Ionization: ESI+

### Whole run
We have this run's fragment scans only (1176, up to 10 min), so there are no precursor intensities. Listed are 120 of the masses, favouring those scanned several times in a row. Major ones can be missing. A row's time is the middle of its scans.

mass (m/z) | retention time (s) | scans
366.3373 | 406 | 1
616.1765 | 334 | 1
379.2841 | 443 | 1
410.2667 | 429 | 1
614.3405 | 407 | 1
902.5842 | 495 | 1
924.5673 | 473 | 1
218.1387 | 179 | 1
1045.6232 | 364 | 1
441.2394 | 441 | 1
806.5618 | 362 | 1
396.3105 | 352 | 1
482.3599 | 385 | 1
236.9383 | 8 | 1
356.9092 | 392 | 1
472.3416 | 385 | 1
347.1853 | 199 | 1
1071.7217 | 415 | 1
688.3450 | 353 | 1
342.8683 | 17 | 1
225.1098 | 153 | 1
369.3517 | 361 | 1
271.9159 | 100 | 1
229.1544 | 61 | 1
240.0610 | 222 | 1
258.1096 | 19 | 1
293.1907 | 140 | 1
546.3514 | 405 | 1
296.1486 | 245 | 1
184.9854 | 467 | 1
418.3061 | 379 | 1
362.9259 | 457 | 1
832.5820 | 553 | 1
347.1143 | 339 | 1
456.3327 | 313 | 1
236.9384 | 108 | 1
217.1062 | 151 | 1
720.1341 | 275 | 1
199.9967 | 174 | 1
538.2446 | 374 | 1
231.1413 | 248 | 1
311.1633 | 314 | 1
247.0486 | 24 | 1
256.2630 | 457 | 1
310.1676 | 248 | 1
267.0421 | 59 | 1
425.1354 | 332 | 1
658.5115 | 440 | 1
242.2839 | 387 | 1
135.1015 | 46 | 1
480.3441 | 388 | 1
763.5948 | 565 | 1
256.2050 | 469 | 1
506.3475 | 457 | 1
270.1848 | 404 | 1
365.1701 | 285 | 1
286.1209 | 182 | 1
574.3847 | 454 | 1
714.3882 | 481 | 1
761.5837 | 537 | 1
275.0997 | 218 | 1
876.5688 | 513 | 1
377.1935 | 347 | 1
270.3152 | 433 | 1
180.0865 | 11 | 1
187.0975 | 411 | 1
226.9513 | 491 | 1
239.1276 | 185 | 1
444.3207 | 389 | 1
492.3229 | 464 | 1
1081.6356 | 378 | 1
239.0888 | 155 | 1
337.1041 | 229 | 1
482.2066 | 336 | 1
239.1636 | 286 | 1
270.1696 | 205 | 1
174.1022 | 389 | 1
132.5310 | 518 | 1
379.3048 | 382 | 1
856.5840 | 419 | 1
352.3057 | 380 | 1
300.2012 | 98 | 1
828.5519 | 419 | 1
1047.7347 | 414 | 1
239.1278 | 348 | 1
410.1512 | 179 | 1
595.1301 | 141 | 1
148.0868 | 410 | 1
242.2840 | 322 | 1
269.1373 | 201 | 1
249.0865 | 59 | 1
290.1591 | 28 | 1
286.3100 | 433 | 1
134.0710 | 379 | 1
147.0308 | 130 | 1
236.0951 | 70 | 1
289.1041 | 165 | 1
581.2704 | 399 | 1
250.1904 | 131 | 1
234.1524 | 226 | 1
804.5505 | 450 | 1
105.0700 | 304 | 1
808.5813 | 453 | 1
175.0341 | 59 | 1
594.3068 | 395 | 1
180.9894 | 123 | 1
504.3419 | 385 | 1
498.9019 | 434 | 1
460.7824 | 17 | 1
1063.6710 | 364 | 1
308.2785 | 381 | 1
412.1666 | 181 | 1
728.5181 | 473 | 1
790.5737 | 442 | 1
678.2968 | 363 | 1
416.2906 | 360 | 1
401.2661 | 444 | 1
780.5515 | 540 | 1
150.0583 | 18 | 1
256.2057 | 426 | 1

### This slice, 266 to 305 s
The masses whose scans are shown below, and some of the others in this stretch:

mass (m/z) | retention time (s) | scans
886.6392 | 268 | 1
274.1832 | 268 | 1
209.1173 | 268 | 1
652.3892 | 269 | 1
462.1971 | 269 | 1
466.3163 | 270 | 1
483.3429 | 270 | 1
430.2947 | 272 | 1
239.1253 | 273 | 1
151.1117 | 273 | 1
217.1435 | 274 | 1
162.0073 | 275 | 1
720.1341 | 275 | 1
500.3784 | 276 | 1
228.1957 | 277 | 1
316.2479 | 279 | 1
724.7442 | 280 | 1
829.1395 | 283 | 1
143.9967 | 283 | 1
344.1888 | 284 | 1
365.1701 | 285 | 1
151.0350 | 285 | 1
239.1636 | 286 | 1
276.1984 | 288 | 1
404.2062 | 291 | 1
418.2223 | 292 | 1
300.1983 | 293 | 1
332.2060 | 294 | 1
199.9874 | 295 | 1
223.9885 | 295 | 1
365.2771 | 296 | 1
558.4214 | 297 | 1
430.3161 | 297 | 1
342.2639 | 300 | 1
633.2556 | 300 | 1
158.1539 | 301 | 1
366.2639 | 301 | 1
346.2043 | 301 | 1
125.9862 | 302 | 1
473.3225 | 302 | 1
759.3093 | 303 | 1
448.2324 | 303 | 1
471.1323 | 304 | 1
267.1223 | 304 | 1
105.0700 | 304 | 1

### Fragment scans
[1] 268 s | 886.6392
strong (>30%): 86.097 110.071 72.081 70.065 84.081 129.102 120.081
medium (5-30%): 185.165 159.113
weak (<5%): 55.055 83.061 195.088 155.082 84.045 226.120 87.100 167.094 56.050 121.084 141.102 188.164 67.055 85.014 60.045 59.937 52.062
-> Fragments with one fitting formula: 159.113 C7H15N2O2+, 129.102 C6H13N2O+, 120.081 C8H10N+, 110.071 C5H8N3+, 86.097 C5H12N+, 84.081 C5H10N+, 72.081 C4H10N+, 70.065 C4H8N+.

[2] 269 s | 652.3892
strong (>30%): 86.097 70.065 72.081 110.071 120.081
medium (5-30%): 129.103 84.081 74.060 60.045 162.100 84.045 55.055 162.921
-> Fragments with one fitting formula: 129.103 C6H13N2O+, 120.081 C8H10N+, 110.071 C5H8N3+, 86.097 C5H12N+, 84.081 C5H10N+, 84.045 C4H6NO+, 74.060 C3H8NO+, 72.081 C4H10N+, 70.065 C4H8N+, 60.045 C2H6NO+, 55.055 C4H7+.

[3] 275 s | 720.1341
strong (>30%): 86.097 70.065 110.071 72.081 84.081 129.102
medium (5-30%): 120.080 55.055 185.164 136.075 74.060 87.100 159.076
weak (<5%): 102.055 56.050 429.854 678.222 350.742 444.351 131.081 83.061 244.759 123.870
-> Fragments with one fitting formula: 159.076 C6H11N2O3+, 129.102 C6H13N2O+, 120.080 C8H10N+, 110.071 C5H8N3+, 86.097 C5H12N+, 84.081 C5H10N+, 74.060 C3H8NO+, 72.081 C4H10N+, 70.065 C4H8N+, 55.055 C4H7+.

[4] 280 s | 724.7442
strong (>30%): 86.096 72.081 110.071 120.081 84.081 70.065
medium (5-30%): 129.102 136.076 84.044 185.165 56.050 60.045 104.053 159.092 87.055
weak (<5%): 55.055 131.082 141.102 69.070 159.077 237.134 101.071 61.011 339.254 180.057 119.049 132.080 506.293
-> Fragments with one fitting formula: 159.092 C10H11N2+, 136.076 C8H10NO+, 129.102 C6H13N2O+, 120.081 C8H10N+, 110.071 C5H8N3+, 87.055 C3H7N2O+, 86.096 C5H12N+, 84.081 C5H10N+, 84.044 C4H6NO+, 72.081 C4H10N+, 70.065 C4H8N+, 60.045 C2H6NO+, 56.050 C3H6N+. Formula candidates: C49H94N3+, score 0.08.

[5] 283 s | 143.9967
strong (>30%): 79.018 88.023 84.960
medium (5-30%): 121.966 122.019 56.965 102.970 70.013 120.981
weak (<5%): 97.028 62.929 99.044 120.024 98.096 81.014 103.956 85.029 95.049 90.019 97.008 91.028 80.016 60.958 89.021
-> Reads as inorganic or metal-containing ion. This scan alone may not settle the call.

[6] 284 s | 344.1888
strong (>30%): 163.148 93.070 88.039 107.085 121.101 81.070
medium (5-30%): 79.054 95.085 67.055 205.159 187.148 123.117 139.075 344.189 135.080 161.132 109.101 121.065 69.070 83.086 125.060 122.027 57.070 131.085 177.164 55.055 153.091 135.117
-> C17H30NO4S+; most likely C17H29NO4S as [M+H]+. No structure assigned.
Assigned peaks:
344.189 = C17H30NO4S+ (precursor)
205.159 = C14H21O+
187.148 = C14H19+
177.164 = C13H21+
163.148 = C12H19+
161.132 = C12H17+
153.091 = C9H13O2+
139.075 = C8H11O2+
135.117 = C10H15+
135.080 = C9H11O+
131.085 = C10H11+
125.060 = C7H9O2+
123.117 = C9H15+
122.027 = C3H8NO2S+
121.101 = C9H13+
121.065 = C8H9O+
109.101 = C8H13+
107.085 = C8H11+
95.085 = C7H11+
93.070 = C7H9+
88.039 = C3H6NO2+
83.086 = C6H11+
81.070 = C6H9+
79.054 = C6H7+
69.070 = C5H9+
67.055 = C5H7+
57.070 = C4H9+
55.055 = C4H7+

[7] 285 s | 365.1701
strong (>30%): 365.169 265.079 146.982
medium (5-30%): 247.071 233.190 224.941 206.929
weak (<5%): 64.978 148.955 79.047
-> The ion is C14H31NaO7P+. This scan alone may not settle the call.

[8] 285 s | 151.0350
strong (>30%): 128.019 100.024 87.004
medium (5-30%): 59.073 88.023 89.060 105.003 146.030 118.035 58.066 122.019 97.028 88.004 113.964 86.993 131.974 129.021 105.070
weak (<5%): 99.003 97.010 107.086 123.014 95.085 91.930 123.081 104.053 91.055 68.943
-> Probably not a sample metabolite as such: magnesium adduct ion, MgC5H7N2O2+.

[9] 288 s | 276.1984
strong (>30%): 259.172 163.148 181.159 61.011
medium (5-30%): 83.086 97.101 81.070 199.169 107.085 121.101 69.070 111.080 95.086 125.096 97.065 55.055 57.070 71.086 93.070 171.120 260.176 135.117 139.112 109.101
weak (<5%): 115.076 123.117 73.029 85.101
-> Neutral losses: NH3 to 259.172. Formula candidates: C14H30NO2S+, score 0.62. The first would be C14H29NO2S as [M+H]+. If C14H30NO2S+: assigned product ions: 259.172 C14H27O2S+, 199.169 C12H23O2+, 181.159 C12H21O+, 171.120 C10H19S+, 163.148 C12H19+, 139.112 C9H15O+, 135.117 C10H15+, 125.096 C8H13O+, 123.117 C9H15+, 121.101 C9H13+, 115.076 C6H11O2+, 111.080 C7H11O+, 109.101 C8H13+, 107.085 C8H11+, 97.101 C7H13+, 97.065 C6H9O+, 95.086 C7H11+, 93.070 C7H9+, 83.086 C6H11+, 81.070 C6H9+, 73.029 C3H5O2+, 71.086 C5H11+, 69.070 C5H9+, 61.011 C2H5S+, 57.070 C4H9+, 55.055 C4H7+.

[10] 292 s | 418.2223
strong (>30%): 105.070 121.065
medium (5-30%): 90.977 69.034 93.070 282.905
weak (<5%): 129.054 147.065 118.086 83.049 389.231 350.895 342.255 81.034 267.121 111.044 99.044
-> Best ion formula, uncertain: C23H32NO6+.
Assigned peaks:
147.065 = C6H11O4+
129.054 = C6H9O3+
121.065 = C8H9O+
105.070 = C8H9+
93.070 = C7H9+
69.034 = C4H5O+
Candidates for C23H28O6 [M+NH4]+, with the chance of each:
0.08 Cc1ccc(C2OC(C(O)CO)C3OC(c4ccc(C)cc4)OC(C)C3O2)cc1 (in silico)
0.04 Cc1ccc(C2COC3COC(c4ccc(C)cc4)OC3C(C(O)CO)O2)cc1
0.04 Cc1ccc(C2OC3COC(c4ccc(C)c(C)c4)OC3C(C(O)CO)O2)cc1
0.84 none of these

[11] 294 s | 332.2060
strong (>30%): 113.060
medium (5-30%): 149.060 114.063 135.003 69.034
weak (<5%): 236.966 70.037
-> Best ion formula, uncertain: C16H30NO6+.
Assigned peaks:
149.060 = C9H9O2+
113.060 = C6H9O2+
69.034 = C4H5O+
Candidates for C16H26O6 [M+NH4]+, with the chance of each:
0.38 C=C(C)C(=O)OCCOCCCCOCCOC(=O)C(=C)C
0.62 none of these

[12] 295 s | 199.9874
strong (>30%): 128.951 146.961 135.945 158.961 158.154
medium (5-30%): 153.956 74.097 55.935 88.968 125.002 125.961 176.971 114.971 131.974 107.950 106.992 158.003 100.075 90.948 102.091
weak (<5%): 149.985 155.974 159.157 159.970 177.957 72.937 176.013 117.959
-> Reads as inorganic or metal-containing ion.

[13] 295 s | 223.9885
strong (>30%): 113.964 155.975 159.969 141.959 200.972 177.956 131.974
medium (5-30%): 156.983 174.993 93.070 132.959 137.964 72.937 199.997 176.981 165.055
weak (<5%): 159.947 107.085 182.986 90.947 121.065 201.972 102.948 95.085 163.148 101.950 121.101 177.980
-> Reads as inorganic or metal-containing ion.

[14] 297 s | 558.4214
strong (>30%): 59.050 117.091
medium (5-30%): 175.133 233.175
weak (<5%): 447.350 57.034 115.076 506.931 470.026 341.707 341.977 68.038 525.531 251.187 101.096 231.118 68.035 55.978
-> Likely PPG (9), CC(O)COC(C)COC(C)COC(C)COC(C)COC(C)COC(C)COC(C)COC(C)CO (C27H56O10, [M+NH4]+).
Assigned peaks:
233.175 = C12H25O4+
175.133 = C9H19O3+
117.091 = C6H13O2+
59.050 = C3H7O+
Candidates for C27H56O10 [M+NH4]+, with the chance of each:
0.77 PPG (9), CC(O)COC(C)COC(C)COC(C)COC(C)COC(C)COC(C)COC(C)COC(C)CO
0.23 none of these

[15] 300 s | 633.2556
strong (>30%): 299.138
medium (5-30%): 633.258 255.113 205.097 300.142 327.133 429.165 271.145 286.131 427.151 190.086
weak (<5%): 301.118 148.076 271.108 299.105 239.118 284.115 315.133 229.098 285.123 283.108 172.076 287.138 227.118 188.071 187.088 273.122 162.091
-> Best ion formula, uncertain: C33H37N4O9+.
Assigned peaks:
633.258 = C33H37N4O9+ (precursor)
429.165 = C22H25N2O7+
427.151 = C22H23N2O7+
327.133 = C18H19N2O4+
301.118 = C16H17N2O4+
299.138 = C17H19N2O3+
271.145 = C16H19N2O2+
255.113 = C15H15N2O2+
205.097 = C11H13N2O2+
190.086 = C11H12NO2+
148.076 = C9H10NO+

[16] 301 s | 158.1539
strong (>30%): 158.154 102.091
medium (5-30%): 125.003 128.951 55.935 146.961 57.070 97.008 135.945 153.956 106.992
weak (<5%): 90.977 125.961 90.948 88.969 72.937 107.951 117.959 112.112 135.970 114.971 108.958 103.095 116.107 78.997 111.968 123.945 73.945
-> C9H20NO+; most likely C9H19NO as [M+H]+. No structure assigned.

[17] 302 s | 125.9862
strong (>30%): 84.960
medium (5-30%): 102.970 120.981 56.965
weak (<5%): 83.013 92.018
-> Probably not a sample metabolite as such: calcium adduct ion, CaC3H4NO2+.

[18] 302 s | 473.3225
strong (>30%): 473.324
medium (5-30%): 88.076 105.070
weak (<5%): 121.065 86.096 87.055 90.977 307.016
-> Fragments with one fitting formula: 121.065 C8H9O+, 105.070 C8H9+, 88.076 C4H10NO+, 87.055 C3H7N2O+, 86.096 C5H12N+. Formula candidates: C24H45N2O7+, score 0.33.

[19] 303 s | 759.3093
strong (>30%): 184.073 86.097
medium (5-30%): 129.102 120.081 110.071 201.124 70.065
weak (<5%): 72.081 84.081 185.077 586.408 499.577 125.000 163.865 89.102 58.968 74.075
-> Fragments with one fitting formula: 129.102 C6H13N2O+, 120.081 C8H10N+, 110.071 C5H8N3+, 86.097 C5H12N+, 70.065 C4H8N+.

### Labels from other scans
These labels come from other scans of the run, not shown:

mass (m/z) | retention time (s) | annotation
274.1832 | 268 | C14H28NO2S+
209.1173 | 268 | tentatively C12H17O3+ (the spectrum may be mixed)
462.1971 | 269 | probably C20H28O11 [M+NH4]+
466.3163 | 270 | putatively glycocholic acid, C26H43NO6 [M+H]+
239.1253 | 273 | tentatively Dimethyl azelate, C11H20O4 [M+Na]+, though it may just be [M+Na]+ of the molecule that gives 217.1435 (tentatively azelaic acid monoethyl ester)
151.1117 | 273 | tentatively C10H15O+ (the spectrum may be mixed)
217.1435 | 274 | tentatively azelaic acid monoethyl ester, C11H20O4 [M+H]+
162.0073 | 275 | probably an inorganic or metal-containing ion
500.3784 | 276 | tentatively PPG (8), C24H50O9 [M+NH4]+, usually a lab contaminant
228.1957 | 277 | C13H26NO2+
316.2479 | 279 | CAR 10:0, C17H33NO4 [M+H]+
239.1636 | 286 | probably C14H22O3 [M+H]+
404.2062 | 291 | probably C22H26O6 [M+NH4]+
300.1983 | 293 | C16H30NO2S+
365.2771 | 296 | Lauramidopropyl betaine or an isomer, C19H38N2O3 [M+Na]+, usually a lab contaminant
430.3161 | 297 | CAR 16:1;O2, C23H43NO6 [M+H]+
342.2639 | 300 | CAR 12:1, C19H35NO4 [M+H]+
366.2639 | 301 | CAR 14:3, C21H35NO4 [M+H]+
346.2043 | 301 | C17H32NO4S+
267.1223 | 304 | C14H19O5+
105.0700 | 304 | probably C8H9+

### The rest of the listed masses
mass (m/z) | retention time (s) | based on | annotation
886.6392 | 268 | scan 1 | unknown
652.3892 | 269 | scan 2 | unknown
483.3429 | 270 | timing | probably [M+NH4]+ of the molecule that gives 466.3163 (putatively glycocholic acid)
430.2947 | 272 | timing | probably [M+H-2H2O]+ of the molecule that gives 466.3163 (putatively glycocholic acid)
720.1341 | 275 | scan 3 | unknown
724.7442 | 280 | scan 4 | unknown
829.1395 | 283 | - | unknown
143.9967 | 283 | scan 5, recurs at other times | probably an inorganic or metal-containing ion (perhaps background, or a peak's tail)
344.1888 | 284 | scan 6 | probably C17H29NO4S [M+H]+
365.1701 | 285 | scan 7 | probably C14H31NaO7P+
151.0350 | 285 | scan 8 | probably a magnesium adduct ion
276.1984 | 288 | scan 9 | unknown
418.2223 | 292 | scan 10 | tentatively C23H32NO6+
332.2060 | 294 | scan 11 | tentatively C16H30NO6+
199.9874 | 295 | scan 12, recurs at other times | probably an inorganic or metal-containing ion (perhaps background, or a peak's tail)
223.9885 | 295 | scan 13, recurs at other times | probably an inorganic or metal-containing ion (perhaps background, or a peak's tail)
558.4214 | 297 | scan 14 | likely PPG (9), C27H56O10 [M+NH4]+, usually a lab contaminant
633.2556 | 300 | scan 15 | tentatively C33H37N4O9+
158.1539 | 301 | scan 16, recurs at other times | probably C9H19NO [M+H]+ (perhaps background, or a peak's tail)
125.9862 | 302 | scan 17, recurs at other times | probably a calcium adduct ion (perhaps background, or a peak's tail)
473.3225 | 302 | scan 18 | unknown
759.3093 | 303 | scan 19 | unknown
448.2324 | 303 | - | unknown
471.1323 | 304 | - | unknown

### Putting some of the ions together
- At 270 s, 3 masses probably come from one molecule, putatively glycocholic acid (C26H43NO6): 466.3163 [M+H]+, 483.3429 [M+NH4]+ and 430.2947 [M+H-2H2O]+.